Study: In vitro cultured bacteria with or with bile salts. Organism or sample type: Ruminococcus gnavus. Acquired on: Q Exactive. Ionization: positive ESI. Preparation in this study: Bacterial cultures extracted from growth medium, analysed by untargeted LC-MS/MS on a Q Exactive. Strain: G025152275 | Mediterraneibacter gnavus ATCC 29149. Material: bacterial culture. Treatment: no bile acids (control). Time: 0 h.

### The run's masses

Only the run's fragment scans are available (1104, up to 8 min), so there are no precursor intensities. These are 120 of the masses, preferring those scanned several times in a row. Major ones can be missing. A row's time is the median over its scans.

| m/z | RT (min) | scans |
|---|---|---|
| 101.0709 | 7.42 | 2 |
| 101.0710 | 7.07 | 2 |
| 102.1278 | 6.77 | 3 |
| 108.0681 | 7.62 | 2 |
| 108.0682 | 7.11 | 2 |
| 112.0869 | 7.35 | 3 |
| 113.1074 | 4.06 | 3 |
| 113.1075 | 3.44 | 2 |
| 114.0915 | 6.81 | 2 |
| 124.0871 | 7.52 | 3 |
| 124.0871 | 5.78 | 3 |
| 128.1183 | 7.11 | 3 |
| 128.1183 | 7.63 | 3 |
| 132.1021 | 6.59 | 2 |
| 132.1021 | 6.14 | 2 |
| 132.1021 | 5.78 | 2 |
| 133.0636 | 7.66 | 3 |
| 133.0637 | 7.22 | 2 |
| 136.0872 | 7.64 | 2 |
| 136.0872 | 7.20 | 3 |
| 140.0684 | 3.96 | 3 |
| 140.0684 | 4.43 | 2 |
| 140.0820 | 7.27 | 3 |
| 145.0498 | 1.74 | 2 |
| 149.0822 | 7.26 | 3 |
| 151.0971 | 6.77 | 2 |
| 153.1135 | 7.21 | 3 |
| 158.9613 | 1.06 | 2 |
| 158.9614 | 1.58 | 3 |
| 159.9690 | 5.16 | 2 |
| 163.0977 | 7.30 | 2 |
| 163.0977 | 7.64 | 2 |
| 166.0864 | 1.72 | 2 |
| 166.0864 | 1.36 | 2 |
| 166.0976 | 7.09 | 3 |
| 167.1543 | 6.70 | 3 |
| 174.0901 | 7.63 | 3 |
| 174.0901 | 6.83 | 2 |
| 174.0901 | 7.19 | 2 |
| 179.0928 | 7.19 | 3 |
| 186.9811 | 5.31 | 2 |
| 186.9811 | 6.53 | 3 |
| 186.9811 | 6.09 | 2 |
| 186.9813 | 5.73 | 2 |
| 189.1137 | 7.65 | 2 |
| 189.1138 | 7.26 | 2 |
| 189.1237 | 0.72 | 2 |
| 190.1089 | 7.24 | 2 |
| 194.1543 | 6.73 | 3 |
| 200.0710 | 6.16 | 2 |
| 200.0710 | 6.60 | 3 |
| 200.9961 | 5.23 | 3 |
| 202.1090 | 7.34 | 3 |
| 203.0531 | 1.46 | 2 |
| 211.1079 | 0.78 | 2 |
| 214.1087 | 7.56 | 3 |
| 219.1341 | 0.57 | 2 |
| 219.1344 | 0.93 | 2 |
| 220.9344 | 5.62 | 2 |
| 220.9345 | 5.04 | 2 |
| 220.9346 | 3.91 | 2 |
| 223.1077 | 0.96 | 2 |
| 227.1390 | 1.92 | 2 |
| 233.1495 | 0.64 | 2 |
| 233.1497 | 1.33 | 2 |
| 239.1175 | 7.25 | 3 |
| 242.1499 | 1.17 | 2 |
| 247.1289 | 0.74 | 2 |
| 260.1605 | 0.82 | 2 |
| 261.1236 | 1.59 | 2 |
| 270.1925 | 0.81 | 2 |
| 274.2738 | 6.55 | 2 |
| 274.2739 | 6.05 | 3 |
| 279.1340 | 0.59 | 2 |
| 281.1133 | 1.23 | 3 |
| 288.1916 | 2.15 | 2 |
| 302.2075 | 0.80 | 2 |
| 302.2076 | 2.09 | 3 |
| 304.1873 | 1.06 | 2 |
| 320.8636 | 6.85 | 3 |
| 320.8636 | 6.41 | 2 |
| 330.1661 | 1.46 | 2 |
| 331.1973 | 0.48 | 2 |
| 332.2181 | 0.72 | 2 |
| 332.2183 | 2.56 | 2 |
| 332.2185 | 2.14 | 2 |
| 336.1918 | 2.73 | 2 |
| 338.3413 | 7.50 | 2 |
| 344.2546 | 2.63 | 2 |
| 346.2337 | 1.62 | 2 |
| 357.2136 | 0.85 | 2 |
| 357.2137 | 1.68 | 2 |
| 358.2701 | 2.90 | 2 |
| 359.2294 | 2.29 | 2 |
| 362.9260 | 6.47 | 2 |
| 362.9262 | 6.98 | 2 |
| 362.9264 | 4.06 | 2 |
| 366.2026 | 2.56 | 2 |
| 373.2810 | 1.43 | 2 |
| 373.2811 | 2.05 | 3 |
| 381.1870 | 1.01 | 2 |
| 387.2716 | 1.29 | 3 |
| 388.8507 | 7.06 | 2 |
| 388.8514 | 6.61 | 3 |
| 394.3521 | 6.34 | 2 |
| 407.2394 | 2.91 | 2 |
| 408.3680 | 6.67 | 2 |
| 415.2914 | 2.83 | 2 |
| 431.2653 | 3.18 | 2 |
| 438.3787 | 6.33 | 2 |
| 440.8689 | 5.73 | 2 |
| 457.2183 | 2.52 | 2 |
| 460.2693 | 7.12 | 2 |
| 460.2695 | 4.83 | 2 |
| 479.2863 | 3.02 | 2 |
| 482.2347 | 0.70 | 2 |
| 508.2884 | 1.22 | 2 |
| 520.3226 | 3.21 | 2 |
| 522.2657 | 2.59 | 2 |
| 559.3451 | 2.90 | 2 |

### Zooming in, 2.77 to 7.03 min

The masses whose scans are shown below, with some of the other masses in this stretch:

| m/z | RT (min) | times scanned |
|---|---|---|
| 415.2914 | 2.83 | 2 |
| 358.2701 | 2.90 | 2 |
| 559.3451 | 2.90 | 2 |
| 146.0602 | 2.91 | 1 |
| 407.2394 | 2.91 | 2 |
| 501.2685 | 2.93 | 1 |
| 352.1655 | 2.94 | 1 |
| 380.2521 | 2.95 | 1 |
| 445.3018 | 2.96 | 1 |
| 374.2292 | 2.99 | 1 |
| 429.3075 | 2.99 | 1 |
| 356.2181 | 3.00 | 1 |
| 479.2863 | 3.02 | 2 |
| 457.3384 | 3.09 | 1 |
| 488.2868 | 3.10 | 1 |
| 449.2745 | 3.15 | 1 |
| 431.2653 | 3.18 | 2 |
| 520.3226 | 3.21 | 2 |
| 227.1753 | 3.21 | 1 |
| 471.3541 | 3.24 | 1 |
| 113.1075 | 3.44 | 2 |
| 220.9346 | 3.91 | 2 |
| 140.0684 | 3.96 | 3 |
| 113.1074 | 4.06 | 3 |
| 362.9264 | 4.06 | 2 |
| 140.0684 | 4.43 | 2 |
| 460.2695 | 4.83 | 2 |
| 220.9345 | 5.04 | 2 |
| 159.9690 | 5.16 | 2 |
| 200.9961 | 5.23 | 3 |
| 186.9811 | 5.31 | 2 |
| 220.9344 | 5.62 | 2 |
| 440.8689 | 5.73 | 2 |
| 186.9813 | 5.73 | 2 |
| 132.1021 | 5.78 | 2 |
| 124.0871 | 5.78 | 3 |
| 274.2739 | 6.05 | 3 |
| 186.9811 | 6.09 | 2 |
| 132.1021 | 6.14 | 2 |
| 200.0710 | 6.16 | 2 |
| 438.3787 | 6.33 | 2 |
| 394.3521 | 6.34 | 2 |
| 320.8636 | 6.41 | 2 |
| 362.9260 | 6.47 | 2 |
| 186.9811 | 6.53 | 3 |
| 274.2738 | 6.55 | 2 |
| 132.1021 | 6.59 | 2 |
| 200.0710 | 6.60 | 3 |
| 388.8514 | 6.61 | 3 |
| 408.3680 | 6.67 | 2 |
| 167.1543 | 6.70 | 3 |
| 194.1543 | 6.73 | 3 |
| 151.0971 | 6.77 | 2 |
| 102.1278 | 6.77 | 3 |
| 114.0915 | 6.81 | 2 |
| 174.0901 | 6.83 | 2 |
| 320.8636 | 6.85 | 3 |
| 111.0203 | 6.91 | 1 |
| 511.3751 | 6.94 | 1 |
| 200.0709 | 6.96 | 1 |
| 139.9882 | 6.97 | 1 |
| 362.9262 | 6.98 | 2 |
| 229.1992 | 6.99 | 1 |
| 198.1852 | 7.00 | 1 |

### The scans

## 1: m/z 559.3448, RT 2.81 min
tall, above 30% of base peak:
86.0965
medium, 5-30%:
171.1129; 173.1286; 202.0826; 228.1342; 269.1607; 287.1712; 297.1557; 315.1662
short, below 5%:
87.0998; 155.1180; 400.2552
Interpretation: C25H47N6O8+; most likely C25H46N6O8 as [M+H]+. No structure assigned. (p = 0.99).
Peaks: m/z 86.0965 C5H12N+; m/z 155.1180 C8H15N2O+; m/z 171.1129 C8H15N2O2+; m/z 173.1286 C8H17N2O2+; m/z 202.0826 C7H12N3O4+; m/z 228.1342 C10H18N3O3+; m/z 287.1712 C12H23N4O4+; m/z 315.1662 C13H23N4O5+; m/z 400.2552 C18H34N5O5+

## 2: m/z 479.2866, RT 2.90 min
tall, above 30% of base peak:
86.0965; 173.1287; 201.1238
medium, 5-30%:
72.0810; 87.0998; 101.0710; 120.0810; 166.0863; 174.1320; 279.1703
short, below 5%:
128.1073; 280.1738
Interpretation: C24H39N4O6+; most likely C24H38N4O6 as [M+H]+. No structure assigned. (p = 1.00). Class: Polypeptides.
Peaks: m/z 72.0810 C4H10N+; m/z 86.0965 C5H12N+; m/z 101.0710 C4H9N2O+; m/z 120.0810 C8H10N+; m/z 128.1073 C7H14NO+; m/z 166.0863 C9H12NO2+; m/z 173.1287 C8H17N2O2+; m/z 201.1238 C9H17N2O3+; m/z 279.1703 C15H23N2O3+
Candidates for C24H38N4O6 [M+H]+, with the chance of each: CCC(C)C(NC(=O)C(NC(=O)C(N)C(C)O)C(C)C)C(=O)NC(Cc1ccccc1)C(=O)O (in silico) (0.14); CC(C)CC(NC(=O)C(NC(=O)C(N)C(C)O)C(C)C)C(=O)NC(Cc1ccccc1)C(=O)O (in silico) (0.05); not listed (0.81)

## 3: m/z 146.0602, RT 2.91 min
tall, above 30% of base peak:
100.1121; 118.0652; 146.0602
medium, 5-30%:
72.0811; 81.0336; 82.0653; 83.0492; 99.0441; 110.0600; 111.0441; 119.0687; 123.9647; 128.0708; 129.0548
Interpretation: The ion is C9H8NO+. (p = 0.97).
Peaks: m/z 81.0336 C5H5O+ loss of C4H3N; m/z 118.0652 C8H8N+ loss of CO; m/z 146.0602 C9H8NO+ precursor

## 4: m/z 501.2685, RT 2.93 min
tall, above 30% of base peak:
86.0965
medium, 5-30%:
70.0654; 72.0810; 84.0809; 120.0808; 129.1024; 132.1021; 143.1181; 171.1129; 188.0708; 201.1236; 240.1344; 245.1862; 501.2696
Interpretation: C24H38N4NaO6+; most likely C24H38N4O6 as [M+Na]+. No structure assigned. (p = 0.93). Class: Polypeptides. This ion alone may not settle the call.
Peaks: m/z 70.0654 C4H8N+; m/z 72.0810 C4H10N+; m/z 84.0809 C5H10N+; m/z 86.0965 C5H12N+; m/z 120.0808 C8H10N+; m/z 132.1021 C6H14NO2+; m/z 143.1181 C7H15N2O+; m/z 171.1129 C8H15N2O2+; m/z 188.0708 C11H10NO2+; m/z 201.1236 C9H17N2O3+; m/z 240.1344 C11H18N3O3+; m/z 245.1862 C12H25N2O3+; m/z 501.2696 C24H38N4NaO6+ precursor

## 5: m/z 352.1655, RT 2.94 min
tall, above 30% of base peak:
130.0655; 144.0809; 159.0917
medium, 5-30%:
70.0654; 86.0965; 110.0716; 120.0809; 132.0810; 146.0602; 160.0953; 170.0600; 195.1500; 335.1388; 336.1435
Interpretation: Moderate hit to Trp-Phe, NC(Cc1c[nH]c2ccccc12)C(=O)NC(Cc1ccccc1)C(=O)O; C20H21N3O3 as [M+H]+. The formula is firmer than the structure.
Peaks: m/z 120.0809 C8H10N+; m/z 130.0655 C9H8N+; m/z 132.0810 C9H10N+; m/z 144.0809 C10H10N+; m/z 146.0602 C9H8NO+; m/z 159.0917 C10H11N2+; m/z 170.0600 C11H8NO+; m/z 335.1388 C20H19N2O3+ loss of NH3

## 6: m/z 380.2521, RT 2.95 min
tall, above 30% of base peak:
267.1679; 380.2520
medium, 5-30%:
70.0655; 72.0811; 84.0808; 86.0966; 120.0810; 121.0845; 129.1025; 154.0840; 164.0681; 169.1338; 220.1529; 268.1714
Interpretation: C18H35N3NaO4+; most likely C18H35N3O4 as [M+Na]+. No structure assigned. (p = 0.96).
Peaks: m/z 70.0655 C4H8N+; m/z 72.0811 C4H10N+; m/z 84.0808 C5H10N+; m/z 86.0966 C5H12N+; m/z 120.0810 C8H10N+; m/z 154.0840 C6H13NNaO2+; m/z 164.0681 C7H11NNaO2+; m/z 169.1338 C9H17N2O+; m/z 267.1679 C12H24N2NaO3+; m/z 380.2520 C18H35N3NaO4+ precursor

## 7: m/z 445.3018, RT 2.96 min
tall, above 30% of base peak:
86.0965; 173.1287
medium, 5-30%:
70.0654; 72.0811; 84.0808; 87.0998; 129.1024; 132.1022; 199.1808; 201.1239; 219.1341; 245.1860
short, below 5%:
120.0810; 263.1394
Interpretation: C21H41N4O6+; most likely C21H40N4O6 as [M+H]+. No structure assigned. (p = 0.98).
Peaks: m/z 70.0654 C4H8N+; m/z 72.0811 C4H10N+; m/z 84.0808 C5H10N+; m/z 86.0965 C5H12N+; m/z 120.0810 C8H10N+; m/z 132.1022 C6H14NO2+; m/z 173.1287 C8H17N2O2+; m/z 199.1808 C11H23N2O+; m/z 201.1239 C9H17N2O3+; m/z 219.1341 C9H19N2O4+; m/z 245.1860 C12H25N2O3+

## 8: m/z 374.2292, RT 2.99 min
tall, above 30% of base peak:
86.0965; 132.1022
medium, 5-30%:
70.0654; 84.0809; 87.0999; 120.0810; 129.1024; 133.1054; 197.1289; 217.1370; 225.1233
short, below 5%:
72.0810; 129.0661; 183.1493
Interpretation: C17H32N3O6+; most likely C17H31N3O6 as [M+H]+. No structure assigned. (p = 0.98).
Peaks: m/z 70.0654 C4H8N+; m/z 72.0810 C4H10N+; m/z 84.0809 C5H10N+; m/z 86.0965 C5H12N+; m/z 120.0810 C8H10N+; m/z 129.0661 C5H9N2O2+; m/z 132.1022 C6H14NO2+; m/z 183.1493 C10H19N2O+; m/z 197.1289 C10H17N2O2+; m/z 225.1233 C11H17N2O3+

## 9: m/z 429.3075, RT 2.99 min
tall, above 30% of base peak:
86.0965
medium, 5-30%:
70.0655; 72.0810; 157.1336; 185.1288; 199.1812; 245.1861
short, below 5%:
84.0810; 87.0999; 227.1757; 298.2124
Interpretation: C21H41N4O5+; most likely C21H40N4O5 as [M+H]+. No structure assigned. (p = 1.00).
Peaks: m/z 70.0655 C4H8N+; m/z 72.0810 C4H10N+; m/z 84.0810 C5H10N+; m/z 86.0965 C5H12N+; m/z 157.1336 C8H17N2O+; m/z 185.1288 C9H17N2O2+; m/z 199.1812 C11H23N2O+; m/z 227.1757 C12H23N2O2+; m/z 245.1861 C12H25N2O3+; m/z 298.2124 C15H28N3O3+

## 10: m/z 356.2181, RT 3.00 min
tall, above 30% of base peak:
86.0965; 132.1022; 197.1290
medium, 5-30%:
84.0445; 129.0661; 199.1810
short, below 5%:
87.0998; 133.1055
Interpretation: Elutes with scan 8, and the two masses fit one molecule, C17H31N3O6, as [M+H]+ there and [M+H-H2O]+ here. So this ion is probably C17H30N3O5+.
Peaks: m/z 84.0445 C4H6NO+; m/z 86.0965 C5H12N+; m/z 129.0661 C5H9N2O2+; m/z 132.1022 C6H14NO2+; m/z 197.1290 C10H17N2O2+; m/z 199.1810 C11H23N2O+

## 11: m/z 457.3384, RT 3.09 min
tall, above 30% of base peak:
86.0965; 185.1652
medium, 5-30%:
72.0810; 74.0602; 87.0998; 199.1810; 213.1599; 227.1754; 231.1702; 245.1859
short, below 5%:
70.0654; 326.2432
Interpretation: C23H45N4O5+; most likely C23H44N4O5 as [M+H]+. No structure assigned. (p = 1.00).
Peaks: m/z 70.0654 C4H8N+; m/z 72.0810 C4H10N+; m/z 74.0602 C3H8NO+; m/z 86.0965 C5H12N+; m/z 185.1652 C10H21N2O+; m/z 199.1810 C11H23N2O+; m/z 213.1599 C11H21N2O2+; m/z 227.1754 C12H23N2O2+; m/z 231.1702 C11H23N2O3+; m/z 245.1859 C12H25N2O3+; m/z 326.2432 C17H32N3O3+

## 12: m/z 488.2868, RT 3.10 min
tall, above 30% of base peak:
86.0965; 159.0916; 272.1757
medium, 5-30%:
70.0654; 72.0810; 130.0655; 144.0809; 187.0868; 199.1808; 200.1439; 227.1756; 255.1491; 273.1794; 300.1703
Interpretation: C25H38N5O5+; most likely C25H37N5O5 as [M+H]+. No structure assigned. (p = 0.97). Class: Polypeptides.
Peaks: m/z 70.0654 C4H8N+; m/z 72.0810 C4H10N+; m/z 86.0965 C5H12N+; m/z 130.0655 C9H8N+; m/z 144.0809 C10H10N+; m/z 159.0916 C10H11N2+; m/z 187.0868 C11H11N2O+; m/z 199.1808 C11H23N2O+; m/z 200.1439 C14H18N+; m/z 227.1756 C12H23N2O2+; m/z 255.1491 C16H19N2O+; m/z 272.1757 C16H22N3O+; m/z 300.1703 C17H22N3O2+

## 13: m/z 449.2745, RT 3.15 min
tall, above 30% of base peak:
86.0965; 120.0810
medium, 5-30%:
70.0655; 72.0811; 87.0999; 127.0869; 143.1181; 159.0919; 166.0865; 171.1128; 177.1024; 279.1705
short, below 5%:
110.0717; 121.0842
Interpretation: C23H37N4O5+; most likely C23H36N4O5 as [M+H]+. No structure assigned. (p = 0.98). Class: Polypeptides.
Peaks: m/z 70.0655 C4H8N+; m/z 72.0811 C4H10N+; m/z 86.0965 C5H12N+; m/z 110.0717 C5H8N3+; m/z 120.0810 C8H10N+; m/z 127.0869 C6H11N2O+; m/z 143.1181 C7H15N2O+; m/z 159.0919 C10H11N2+; m/z 166.0865 C9H12NO2+; m/z 171.1128 C8H15N2O2+; m/z 177.1024 C10H13N2O+; m/z 279.1705 C15H23N2O3+

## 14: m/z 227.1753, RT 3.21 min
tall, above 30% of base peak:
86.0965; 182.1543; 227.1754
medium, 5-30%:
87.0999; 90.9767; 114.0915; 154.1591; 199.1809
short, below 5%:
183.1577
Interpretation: The ion is C12H23N2O2+. (p = 1.00).
Peaks: m/z 86.0965 C5H12N+; m/z 114.0915 C6H12NO+; m/z 154.1591 C10H20N+ loss of C2H3NO2; m/z 182.1543 C11H20NO+ loss of CH3NO; m/z 199.1809 C11H23N2O+ loss of CO; m/z 227.1754 C12H23N2O2+ precursor

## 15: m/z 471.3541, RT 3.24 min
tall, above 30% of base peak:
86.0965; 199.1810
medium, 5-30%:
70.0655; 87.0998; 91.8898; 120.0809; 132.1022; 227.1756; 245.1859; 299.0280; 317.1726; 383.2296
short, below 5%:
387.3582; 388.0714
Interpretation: C24H47N4O5+; most likely C24H46N4O5 as [M+H]+. No structure assigned. (p = 0.94).
Peaks: m/z 70.0655 C4H8N+; m/z 86.0965 C5H12N+; m/z 120.0809 C8H10N+; m/z 132.1022 C6H14NO2+; m/z 199.1810 C11H23N2O+; m/z 227.1756 C12H23N2O2+; m/z 245.1859 C12H25N2O3+; m/z 387.3582 C22H47N2O3+ loss of C2N2O2

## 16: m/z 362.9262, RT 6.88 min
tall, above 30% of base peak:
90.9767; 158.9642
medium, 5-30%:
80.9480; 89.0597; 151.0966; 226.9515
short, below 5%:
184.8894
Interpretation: Likely salt cluster ion. (p = 0.94)

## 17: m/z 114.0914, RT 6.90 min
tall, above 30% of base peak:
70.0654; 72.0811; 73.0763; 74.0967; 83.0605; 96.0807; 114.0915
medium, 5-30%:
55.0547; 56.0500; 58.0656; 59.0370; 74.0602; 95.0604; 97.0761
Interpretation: C6H12NO+; most likely C6H11NO as [M+H]+. No structure assigned. (p = 0.77).
Peaks: m/z 55.0547 C4H7+ loss of C2H5NO; m/z 56.0500 C3H6N+ loss of C3H6O; m/z 58.0656 C3H8N+ loss of C3H4O; m/z 70.0654 C4H8N+ loss of C2H4O; m/z 72.0811 C4H10N+ loss of C2H2O; m/z 74.0602 C3H8NO+ loss of C3H4; m/z 96.0807 C6H10N+ loss of H2O; m/z 114.0915 C6H12NO+ precursor

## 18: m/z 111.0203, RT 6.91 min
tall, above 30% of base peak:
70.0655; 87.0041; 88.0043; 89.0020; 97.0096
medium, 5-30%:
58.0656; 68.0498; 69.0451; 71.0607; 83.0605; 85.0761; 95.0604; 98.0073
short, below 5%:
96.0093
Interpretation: No annotation.

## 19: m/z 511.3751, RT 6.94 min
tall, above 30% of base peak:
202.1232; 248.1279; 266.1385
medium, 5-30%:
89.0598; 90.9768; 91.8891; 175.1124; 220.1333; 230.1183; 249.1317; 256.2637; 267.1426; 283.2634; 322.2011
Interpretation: Small ions: 89.0598 C4H9O2+. Formula candidates: C28H51N2O6+ 0.22.

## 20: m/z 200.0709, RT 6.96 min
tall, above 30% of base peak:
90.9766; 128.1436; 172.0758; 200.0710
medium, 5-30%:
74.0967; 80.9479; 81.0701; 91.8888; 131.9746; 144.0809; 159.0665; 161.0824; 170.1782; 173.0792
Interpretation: Ion formula probably C12H10NO2+. The call may need more than this one scan.

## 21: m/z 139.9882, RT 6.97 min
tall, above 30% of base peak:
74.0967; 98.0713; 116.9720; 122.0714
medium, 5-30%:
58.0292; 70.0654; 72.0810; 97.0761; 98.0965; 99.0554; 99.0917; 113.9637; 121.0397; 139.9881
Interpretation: Unknown.

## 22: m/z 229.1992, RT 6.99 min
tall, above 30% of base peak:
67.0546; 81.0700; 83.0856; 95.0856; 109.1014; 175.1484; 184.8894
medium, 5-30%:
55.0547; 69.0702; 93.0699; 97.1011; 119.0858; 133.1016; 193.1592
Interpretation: Small ions: 97.1011 C7H13+, 83.0856 C6H11+, 69.0702 C5H9+, 55.0547 C4H7+.

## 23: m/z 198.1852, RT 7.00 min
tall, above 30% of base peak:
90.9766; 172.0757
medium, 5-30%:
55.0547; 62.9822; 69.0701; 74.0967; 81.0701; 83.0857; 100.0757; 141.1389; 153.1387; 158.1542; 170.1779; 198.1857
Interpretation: Ion formula probably C12H24NO+. The call may need more than this one scan. Much of the strong signal is not assigned to this ion.

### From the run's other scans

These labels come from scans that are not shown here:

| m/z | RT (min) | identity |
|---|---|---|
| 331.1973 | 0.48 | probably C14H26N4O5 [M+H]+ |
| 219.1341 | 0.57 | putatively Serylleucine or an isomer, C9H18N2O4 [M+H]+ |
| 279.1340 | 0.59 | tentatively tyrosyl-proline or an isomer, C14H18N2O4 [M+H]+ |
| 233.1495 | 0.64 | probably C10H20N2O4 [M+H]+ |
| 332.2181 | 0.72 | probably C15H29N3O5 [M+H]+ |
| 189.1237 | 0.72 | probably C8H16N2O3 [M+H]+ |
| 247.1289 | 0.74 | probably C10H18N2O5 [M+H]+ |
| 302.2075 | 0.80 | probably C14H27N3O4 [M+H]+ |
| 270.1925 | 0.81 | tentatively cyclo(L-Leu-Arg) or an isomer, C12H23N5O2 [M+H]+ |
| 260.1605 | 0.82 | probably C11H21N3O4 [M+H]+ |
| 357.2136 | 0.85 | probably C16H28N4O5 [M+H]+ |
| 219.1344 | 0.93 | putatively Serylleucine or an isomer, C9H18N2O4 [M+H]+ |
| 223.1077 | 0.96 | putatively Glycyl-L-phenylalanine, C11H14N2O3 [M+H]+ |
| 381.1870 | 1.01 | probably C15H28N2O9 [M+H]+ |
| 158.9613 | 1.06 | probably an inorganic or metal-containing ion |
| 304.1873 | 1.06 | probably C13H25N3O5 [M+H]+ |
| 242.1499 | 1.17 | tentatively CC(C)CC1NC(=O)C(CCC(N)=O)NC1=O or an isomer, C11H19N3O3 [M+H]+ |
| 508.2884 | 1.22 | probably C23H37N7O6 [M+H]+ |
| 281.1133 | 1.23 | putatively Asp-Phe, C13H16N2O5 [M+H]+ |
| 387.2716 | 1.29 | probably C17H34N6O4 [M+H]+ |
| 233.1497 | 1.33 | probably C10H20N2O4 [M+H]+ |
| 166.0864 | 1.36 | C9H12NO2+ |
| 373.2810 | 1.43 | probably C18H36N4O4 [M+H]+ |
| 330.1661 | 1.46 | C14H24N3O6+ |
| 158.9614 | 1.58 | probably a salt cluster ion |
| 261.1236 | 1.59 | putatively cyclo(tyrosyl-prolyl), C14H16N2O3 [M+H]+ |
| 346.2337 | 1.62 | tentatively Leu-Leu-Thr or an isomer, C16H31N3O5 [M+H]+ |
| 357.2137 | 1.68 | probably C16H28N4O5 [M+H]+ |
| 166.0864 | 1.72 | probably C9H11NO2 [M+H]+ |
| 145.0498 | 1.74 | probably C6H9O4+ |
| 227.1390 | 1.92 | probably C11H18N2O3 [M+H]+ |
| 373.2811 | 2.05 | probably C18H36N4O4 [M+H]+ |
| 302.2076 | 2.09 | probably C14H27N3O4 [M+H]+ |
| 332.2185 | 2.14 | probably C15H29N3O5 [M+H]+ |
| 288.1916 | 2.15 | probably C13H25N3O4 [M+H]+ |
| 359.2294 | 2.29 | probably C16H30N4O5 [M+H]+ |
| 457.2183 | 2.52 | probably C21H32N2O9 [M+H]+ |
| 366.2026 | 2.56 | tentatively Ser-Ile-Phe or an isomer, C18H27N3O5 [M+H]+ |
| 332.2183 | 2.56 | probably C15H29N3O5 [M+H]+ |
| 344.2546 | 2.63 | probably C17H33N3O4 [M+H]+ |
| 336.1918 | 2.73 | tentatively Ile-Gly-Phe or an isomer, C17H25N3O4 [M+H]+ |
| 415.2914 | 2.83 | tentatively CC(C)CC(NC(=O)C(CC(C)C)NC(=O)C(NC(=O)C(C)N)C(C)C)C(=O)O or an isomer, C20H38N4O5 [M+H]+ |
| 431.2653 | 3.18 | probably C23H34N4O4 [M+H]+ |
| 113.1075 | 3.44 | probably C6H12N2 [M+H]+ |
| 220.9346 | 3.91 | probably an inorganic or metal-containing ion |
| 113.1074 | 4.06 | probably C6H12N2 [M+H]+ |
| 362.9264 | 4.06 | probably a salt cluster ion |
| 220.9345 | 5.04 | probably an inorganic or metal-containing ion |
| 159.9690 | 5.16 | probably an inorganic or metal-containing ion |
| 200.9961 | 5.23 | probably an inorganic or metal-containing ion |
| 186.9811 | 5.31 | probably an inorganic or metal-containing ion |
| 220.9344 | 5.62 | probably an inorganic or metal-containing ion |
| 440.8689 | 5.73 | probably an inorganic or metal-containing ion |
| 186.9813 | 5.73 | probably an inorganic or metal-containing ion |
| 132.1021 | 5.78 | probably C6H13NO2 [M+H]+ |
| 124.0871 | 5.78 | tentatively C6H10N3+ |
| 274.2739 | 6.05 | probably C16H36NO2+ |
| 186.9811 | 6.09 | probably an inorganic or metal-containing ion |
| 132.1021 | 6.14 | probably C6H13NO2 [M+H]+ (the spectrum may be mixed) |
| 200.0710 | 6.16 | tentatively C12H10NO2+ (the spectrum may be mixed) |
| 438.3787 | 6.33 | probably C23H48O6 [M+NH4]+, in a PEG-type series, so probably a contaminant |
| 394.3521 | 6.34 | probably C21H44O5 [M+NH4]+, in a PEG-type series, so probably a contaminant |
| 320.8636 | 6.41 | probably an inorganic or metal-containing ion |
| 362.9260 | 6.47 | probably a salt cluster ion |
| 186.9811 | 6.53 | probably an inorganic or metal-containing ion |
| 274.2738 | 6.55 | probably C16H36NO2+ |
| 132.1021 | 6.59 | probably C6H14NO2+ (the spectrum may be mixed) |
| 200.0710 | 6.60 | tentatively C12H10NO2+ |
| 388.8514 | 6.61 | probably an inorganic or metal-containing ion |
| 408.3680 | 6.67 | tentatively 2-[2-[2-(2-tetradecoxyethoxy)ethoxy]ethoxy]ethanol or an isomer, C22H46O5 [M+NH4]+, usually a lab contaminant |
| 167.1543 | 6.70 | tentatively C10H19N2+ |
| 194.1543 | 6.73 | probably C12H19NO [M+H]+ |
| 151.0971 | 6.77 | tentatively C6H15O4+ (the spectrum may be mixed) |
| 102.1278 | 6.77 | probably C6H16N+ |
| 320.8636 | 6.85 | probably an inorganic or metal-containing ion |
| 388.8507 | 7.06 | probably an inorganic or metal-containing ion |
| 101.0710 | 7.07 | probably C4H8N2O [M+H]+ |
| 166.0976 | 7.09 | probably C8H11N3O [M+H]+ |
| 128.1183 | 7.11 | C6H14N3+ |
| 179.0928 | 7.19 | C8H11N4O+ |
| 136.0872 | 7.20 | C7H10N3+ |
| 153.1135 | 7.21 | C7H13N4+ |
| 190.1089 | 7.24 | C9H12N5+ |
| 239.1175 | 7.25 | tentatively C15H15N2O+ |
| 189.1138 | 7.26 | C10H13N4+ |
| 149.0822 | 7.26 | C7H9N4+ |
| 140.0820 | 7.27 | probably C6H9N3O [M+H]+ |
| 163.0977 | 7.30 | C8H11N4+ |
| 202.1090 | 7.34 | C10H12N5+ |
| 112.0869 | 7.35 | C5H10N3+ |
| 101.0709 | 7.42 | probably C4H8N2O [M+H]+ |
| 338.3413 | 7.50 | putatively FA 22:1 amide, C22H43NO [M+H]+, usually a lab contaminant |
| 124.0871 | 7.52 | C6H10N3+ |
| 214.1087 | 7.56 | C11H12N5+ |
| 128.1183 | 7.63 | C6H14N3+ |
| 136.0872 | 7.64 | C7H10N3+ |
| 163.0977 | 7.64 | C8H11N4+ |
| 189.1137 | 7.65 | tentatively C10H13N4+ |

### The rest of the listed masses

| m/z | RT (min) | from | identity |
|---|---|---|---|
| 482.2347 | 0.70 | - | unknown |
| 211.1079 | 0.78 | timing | probably [M+H-2H2O]+ of the molecule that gives 247.1289 (C10H18N2O5) |
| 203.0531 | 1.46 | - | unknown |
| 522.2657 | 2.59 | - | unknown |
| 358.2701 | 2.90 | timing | probably [M+H]+ of the molecule that gives 380.2521 (C18H35N3O4) |
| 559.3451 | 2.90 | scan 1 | probably C25H46N6O8 [M+H]+ |
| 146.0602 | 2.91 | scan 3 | C9H8NO+ |
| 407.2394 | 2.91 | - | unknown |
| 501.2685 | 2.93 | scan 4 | probably C24H38N4O6 [M+Na]+ |
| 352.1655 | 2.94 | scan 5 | tentatively Trp-Phe or an isomer, C20H21N3O3 [M+H]+ |
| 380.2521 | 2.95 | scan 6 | probably C18H35N3O4 [M+Na]+ |
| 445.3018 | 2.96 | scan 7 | probably C21H40N4O6 [M+H]+ |
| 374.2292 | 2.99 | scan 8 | probably C17H31N3O6 [M+H]+ |
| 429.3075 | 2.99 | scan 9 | probably C21H40N4O5 [M+H]+ |
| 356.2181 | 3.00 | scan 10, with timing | probably [M+H-H2O]+ of the molecule that gives 374.2292 (C17H31N3O6) |
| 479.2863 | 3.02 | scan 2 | probably C24H38N4O6 [M+H]+ |
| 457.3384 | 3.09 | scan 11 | probably C23H44N4O5 [M+H]+ |
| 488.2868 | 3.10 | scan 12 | probably C25H37N5O5 [M+H]+ |
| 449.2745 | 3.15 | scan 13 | probably C23H36N4O5 [M+H]+ |
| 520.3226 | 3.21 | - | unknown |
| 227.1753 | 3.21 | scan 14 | C12H23N2O2+ |
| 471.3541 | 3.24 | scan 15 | probably C24H46N4O5 [M+H]+ |
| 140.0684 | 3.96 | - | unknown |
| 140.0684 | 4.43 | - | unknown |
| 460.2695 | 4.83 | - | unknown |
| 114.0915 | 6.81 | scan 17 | probably C6H11NO [M+H]+ |
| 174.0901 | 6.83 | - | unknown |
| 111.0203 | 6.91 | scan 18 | unknown |
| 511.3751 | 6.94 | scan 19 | unknown |
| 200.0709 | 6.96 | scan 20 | tentatively C12H10NO2+ |
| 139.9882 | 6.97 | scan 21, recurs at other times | unknown (perhaps background, or a peak's tail) |
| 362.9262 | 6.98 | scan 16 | probably a salt cluster ion |
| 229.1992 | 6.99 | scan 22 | unknown |
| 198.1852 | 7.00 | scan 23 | tentatively C12H24NO+ (the spectrum may be mixed) |
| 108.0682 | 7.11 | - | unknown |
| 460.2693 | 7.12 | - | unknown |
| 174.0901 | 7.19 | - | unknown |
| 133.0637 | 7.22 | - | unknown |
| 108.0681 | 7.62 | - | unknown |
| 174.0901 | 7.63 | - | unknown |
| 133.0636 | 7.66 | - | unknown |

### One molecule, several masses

- At 0.74 min, 2 masses probably come from one molecule, C10H18N2O5: 247.1289 [M+H]+ and 211.1079 [M+H-2H2O]+.
- At 2.95 min, 2 masses probably come from one molecule, C18H35N3O4: 380.2521 [M+Na]+ and 358.2701 [M+H]+.
- At 2.99 min, 2 masses probably come from one molecule, C17H31N3O6: 374.2292 [M+H]+ and 356.2181 [M+H-H2O]+.